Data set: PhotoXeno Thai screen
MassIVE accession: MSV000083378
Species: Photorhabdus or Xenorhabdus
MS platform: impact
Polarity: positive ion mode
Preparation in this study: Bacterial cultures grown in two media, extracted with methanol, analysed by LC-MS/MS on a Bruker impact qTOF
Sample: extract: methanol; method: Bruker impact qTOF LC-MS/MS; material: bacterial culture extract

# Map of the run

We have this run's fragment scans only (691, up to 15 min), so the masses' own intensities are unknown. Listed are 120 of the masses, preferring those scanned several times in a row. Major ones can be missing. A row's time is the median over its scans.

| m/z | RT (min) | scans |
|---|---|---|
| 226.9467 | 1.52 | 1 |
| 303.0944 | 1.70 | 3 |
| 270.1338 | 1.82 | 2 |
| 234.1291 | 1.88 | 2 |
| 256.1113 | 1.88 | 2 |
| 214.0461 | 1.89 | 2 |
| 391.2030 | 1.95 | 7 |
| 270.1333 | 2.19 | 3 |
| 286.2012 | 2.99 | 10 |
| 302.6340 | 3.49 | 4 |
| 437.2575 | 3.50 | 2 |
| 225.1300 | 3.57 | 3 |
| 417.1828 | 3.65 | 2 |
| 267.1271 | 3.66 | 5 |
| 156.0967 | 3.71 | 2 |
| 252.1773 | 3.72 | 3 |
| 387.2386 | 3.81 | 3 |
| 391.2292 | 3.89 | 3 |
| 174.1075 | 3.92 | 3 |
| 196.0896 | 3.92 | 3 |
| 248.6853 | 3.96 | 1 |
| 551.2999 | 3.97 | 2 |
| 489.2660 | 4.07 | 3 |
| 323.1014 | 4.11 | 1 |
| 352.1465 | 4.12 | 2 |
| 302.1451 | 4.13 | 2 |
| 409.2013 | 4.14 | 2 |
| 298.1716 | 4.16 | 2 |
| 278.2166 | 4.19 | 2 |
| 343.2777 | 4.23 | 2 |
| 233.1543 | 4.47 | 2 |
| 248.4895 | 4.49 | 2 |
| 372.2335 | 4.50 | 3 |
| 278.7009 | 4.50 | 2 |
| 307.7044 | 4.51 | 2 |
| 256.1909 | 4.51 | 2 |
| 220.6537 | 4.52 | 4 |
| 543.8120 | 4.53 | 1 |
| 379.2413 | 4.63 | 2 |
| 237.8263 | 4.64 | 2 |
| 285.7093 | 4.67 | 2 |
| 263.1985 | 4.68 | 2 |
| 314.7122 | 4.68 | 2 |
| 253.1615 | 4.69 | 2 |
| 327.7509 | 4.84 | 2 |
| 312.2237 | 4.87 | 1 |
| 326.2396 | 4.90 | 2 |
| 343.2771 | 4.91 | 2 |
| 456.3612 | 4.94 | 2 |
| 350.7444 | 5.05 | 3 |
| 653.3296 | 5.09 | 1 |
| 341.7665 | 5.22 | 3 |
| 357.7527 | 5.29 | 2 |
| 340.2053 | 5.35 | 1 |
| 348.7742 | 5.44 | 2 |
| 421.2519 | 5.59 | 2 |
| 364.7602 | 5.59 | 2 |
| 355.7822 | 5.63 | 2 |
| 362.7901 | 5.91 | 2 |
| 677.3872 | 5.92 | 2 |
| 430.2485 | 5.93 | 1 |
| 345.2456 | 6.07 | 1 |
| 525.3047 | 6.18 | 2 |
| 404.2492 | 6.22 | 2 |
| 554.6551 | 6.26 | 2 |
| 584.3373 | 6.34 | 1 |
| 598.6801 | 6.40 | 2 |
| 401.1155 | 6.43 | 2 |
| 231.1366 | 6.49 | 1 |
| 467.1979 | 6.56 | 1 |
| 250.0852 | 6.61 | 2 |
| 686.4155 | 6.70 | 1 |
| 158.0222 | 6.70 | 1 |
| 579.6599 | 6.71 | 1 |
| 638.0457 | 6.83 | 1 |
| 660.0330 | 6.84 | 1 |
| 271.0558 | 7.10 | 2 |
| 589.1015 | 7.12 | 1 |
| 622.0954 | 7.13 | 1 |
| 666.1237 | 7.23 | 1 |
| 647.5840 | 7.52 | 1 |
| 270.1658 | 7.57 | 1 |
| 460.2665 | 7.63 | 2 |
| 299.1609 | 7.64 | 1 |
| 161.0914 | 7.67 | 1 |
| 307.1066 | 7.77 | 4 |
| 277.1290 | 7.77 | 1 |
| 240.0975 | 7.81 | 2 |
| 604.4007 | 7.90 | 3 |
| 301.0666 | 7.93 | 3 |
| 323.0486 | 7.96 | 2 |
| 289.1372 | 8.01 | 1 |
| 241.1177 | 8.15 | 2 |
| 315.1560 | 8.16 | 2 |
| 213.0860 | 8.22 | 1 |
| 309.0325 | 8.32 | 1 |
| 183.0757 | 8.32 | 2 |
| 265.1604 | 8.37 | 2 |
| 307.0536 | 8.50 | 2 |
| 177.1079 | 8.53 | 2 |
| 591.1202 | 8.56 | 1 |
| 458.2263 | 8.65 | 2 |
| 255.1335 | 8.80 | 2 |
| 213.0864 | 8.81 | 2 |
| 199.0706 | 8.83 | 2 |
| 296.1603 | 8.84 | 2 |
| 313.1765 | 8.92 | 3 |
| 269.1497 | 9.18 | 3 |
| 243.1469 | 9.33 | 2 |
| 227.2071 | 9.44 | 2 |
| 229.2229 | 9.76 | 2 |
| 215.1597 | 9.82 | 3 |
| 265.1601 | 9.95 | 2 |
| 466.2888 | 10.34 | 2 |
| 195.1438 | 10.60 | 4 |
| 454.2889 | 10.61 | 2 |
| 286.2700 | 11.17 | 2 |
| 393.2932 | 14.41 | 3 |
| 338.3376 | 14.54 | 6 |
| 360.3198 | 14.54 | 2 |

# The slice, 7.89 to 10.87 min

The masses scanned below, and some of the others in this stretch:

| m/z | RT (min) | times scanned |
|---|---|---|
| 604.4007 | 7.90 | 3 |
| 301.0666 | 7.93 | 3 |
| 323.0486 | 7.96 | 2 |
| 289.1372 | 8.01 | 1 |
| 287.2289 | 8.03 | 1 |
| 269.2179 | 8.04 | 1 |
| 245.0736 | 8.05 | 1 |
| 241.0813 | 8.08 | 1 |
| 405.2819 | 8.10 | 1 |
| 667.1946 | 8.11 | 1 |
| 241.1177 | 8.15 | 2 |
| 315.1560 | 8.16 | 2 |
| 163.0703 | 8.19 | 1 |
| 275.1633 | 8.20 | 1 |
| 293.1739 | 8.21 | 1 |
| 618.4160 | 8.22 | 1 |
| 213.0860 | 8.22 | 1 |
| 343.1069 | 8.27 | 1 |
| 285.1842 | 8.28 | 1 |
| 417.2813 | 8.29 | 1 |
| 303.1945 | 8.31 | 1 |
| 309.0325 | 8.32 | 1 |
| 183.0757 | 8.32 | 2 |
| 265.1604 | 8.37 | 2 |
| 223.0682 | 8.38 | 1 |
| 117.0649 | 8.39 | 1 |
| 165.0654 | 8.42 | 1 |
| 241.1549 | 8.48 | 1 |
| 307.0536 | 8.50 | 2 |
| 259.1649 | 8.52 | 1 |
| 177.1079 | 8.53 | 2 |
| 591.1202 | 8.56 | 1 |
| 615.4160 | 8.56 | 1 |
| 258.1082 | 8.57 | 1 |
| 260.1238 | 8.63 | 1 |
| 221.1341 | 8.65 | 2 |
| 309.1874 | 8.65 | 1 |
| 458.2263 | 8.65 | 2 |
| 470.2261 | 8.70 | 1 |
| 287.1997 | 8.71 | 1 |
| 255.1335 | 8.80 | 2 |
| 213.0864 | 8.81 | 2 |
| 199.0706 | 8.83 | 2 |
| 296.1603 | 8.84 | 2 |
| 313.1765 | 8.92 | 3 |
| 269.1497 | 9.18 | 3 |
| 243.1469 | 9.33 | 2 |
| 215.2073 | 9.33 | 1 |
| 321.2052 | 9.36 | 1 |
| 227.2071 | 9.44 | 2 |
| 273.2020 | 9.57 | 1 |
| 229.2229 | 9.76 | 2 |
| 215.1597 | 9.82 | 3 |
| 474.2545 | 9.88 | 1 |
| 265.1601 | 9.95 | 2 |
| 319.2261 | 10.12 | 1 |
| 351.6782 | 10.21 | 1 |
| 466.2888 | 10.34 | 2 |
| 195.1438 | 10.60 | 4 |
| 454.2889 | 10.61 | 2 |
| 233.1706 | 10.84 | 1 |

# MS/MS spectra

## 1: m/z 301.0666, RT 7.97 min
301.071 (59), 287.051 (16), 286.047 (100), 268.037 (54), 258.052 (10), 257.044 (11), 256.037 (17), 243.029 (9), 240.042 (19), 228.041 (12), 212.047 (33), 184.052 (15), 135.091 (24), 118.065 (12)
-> Candidate ion formulas, none certain: C10H14N4O5P+ 0.14. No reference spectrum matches.

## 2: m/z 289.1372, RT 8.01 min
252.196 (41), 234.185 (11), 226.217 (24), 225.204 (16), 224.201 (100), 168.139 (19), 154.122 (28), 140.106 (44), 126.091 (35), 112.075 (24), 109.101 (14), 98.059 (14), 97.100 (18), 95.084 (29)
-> Small ions: 97.100 C7H13+. No formula scored well. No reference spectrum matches.

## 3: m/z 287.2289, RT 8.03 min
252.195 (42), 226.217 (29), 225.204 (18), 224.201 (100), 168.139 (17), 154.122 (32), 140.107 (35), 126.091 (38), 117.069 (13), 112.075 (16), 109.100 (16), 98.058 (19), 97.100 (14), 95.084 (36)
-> Small ions: 97.100 C7H13+. Candidate ion formulas, none certain: C15H31N2O3+ 0.28. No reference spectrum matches.

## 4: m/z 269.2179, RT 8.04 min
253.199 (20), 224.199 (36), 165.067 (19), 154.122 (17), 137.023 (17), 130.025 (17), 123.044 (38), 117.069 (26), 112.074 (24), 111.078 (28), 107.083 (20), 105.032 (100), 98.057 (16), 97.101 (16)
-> Losses from the precursor: CH3NO to 224.199. No formula scored well. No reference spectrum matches.

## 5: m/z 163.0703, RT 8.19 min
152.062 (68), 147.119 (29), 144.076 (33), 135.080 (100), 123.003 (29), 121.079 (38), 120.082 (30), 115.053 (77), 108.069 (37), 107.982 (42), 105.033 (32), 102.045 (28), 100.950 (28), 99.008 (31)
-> No formula scored well. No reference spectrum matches.

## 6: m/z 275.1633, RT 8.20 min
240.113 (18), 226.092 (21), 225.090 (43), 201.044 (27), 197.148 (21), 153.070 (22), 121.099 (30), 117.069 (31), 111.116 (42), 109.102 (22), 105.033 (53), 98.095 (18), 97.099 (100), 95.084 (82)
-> Best ion formula, uncertain: C17H23O3+. This ion alone may not settle the call. Some main peaks are unassigned, so the spectrum may be mixed.

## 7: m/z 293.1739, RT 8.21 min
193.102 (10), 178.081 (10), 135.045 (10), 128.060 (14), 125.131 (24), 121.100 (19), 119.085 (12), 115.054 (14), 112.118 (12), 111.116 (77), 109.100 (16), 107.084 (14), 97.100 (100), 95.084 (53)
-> Best ion formula, uncertain: C17H25O4+.
Assigned peaks:
m/z 95.084 C7H11+
m/z 97.100 C7H13+
m/z 107.084 C8H11+
m/z 109.100 C8H13+
m/z 111.116 C8H15+
m/z 115.054 C9H7+
m/z 119.085 C9H11+
m/z 121.100 C9H13+
m/z 125.131 C9H17+
m/z 193.102 C15H13+

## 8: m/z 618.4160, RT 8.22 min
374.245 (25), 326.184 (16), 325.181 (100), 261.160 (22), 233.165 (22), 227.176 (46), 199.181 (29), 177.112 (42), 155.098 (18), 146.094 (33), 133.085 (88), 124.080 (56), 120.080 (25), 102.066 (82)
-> Ion C33H56N5O6+, likely [M+H]+ of C33H55N5O6; structure open. This scan alone may not settle the call.
Assigned peaks:
m/z 102.066 C3H8N3O+
m/z 120.080 C8H10N+
m/z 199.181 C11H23N2O+
m/z 233.165 C14H21N2O+
m/z 374.245 C21H32N3O3+

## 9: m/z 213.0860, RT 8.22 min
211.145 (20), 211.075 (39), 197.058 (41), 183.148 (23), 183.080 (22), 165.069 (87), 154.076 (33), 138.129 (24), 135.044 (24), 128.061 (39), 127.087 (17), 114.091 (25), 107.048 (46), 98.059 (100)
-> Losses from the precursor: C3H2O3 to 127.087. Small ions: 127.087 C6H11N2O+. No formula scored well. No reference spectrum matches.

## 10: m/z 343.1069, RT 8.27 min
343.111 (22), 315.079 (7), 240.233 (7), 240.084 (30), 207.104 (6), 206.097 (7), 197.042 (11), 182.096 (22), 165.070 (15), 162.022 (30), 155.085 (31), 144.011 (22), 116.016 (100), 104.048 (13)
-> Best ion formula, uncertain: C18H19N2O3S+.
Assigned peaks:
m/z 104.048 C7H6N+
m/z 116.016 C4H6NOS+
m/z 144.011 C5H6NO2S+
m/z 155.085 C12H11+
m/z 162.022 C5H8NO3S+
m/z 182.096 C13H12N+
m/z 197.042 C13H9S+
m/z 240.084 C15H14NS+
m/z 315.079 C16H15N2O3S+ loss of C2H4
m/z 343.111 C18H19N2O3S+ (precursor)

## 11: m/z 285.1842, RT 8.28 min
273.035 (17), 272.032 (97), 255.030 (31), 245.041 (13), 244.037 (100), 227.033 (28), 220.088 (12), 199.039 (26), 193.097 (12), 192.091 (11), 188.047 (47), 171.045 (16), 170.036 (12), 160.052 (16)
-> Reads as metal adduct ion.

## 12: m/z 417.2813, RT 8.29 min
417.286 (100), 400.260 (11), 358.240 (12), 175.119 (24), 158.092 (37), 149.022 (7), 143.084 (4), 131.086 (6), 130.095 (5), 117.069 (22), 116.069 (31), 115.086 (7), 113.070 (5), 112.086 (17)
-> Small ions: 116.069 C5H10NO2+, 115.086 C5H11N2O+. No formula scored well. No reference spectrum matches. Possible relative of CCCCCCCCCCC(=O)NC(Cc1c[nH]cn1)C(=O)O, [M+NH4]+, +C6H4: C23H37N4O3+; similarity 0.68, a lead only.

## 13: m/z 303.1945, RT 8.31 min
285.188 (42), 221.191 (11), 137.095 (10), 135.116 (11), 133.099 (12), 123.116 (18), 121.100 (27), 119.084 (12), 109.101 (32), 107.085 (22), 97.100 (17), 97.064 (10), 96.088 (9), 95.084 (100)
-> Small ions: 97.100 C7H13+. Candidate ion formulas, none certain: C16H31O3S+ 0.10. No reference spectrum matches.

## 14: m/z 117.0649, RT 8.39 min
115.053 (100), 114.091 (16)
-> Ion C4H9N2O2+, likely [M+H]+ of C4H8N2O2; structure open. Some main peaks are unassigned, so the spectrum may be mixed.

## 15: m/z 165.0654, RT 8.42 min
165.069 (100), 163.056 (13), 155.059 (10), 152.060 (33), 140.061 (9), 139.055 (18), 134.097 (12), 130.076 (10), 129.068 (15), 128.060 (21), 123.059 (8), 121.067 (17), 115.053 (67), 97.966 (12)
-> No formula scored well. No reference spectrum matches.

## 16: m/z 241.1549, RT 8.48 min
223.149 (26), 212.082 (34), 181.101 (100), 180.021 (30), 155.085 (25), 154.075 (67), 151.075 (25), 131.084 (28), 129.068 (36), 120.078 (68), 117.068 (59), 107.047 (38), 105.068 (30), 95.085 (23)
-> No formula scored well. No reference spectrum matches.

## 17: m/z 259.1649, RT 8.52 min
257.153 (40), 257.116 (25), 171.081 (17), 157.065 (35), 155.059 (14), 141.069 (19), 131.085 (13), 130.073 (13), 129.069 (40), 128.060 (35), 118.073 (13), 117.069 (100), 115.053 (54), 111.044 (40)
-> Candidate ion formulas, none certain: C17H23O2+ 0.20. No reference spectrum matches.

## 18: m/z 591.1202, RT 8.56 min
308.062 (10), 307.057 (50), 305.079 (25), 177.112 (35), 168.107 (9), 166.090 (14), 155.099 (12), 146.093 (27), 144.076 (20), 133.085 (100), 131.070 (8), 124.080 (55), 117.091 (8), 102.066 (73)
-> Ion formula C32H24NaO10+; adduct and structure open.

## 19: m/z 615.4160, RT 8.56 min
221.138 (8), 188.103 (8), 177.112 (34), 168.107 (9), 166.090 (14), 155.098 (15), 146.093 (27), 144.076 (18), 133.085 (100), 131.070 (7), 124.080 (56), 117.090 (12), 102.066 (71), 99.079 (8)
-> [M+H]+ of C33H54N6O5; a weak lead is GameXPeptide F, CC(C)CC1NC(=O)C(Cc2ccc(N)cc2)NC(=O)C(CC(C)C)NC(=O)C(CC(C)C)NC(=O)C(CC(C)C)NC1=O or something close to it. Likely class: Carboxylic acids and derivatives. This scan alone may not settle the call.
Assigned peaks:
m/z 99.079 C6H11O+
m/z 102.066 C3H8N3O+
m/z 117.090 C6H13O2+
m/z 131.070 C6H11O3+
m/z 144.076 C5H10N3O2+
m/z 188.103 C7H14N3O3+

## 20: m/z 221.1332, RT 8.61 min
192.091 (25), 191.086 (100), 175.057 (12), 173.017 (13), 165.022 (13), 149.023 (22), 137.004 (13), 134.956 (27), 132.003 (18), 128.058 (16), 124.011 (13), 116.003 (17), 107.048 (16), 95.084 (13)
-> Candidate ion formulas, none certain: C17H17+ 0.18. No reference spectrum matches.

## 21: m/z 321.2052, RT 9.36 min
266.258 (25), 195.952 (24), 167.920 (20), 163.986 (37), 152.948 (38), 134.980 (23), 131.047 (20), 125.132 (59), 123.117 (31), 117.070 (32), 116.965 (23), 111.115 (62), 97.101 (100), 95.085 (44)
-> Small ions: 125.132 C9H17+, 123.117 C9H15+, 111.115 C8H15+, 97.101 C7H13+. No formula scored well. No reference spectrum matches.

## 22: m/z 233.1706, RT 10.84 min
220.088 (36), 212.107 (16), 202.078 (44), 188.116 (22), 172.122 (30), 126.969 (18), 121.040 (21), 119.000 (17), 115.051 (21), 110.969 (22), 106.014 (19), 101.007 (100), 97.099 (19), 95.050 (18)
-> Small ions: 97.099 C7H13+. No formula scored well. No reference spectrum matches.

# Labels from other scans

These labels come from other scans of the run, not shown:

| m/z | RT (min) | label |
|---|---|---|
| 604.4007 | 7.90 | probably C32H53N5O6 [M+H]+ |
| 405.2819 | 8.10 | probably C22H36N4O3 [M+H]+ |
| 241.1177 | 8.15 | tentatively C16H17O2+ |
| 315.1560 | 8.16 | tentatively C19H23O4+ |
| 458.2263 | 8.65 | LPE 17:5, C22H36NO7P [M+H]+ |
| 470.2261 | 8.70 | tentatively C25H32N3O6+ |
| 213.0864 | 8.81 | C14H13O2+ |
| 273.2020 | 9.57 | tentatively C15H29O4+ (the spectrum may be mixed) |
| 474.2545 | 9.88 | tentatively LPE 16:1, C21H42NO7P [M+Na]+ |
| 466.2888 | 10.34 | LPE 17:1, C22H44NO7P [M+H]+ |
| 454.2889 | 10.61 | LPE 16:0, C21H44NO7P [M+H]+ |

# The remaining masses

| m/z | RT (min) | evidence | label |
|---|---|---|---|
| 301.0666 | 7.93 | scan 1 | unlabelled |
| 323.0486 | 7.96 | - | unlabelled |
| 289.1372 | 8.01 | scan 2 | unlabelled |
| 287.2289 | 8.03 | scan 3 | unlabelled |
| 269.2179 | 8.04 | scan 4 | unlabelled |
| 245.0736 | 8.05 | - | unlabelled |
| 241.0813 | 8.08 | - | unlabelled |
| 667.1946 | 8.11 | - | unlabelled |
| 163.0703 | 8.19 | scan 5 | unlabelled |
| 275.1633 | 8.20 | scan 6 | tentatively C17H23O3+ (the spectrum may be mixed) |
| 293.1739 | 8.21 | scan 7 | tentatively C17H25O4+ |
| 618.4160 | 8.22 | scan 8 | probably C33H55N5O6 [M+H]+ |
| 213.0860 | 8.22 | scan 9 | unlabelled |
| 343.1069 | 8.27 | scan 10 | tentatively C18H19N2O3S+ |
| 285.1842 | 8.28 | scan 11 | probably a metal adduct ion |
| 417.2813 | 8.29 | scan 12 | unlabelled |
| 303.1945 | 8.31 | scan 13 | unlabelled |
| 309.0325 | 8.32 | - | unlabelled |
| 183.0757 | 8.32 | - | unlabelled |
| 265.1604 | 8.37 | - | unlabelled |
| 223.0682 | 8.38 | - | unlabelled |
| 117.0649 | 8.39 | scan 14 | probably C4H8N2O2 [M+H]+ (the spectrum may be mixed) |
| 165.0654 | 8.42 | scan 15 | unlabelled |
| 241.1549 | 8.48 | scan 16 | unlabelled |
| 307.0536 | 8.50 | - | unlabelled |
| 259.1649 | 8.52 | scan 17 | unlabelled |
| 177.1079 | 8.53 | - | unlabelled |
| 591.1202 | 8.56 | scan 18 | probably C32H24NaO10+ |
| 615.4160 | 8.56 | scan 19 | tentatively GameXPeptide F or an isomer, C33H54N6O5 [M+H]+ |
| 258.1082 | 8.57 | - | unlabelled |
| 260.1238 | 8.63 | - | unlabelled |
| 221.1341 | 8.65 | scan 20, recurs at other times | unlabelled (perhaps background, or a peak's tail) |
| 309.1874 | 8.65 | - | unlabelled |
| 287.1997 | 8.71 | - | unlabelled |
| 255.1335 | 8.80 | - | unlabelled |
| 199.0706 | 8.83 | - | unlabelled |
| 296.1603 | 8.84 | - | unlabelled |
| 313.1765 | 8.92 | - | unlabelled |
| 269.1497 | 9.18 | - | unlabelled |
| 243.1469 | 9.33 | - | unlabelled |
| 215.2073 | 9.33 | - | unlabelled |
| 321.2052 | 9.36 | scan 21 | unlabelled |
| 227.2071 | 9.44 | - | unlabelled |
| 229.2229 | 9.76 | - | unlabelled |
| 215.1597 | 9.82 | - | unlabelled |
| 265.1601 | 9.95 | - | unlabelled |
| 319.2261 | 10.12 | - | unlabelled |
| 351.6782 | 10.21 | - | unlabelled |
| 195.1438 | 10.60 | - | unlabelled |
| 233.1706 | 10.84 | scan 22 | unlabelled |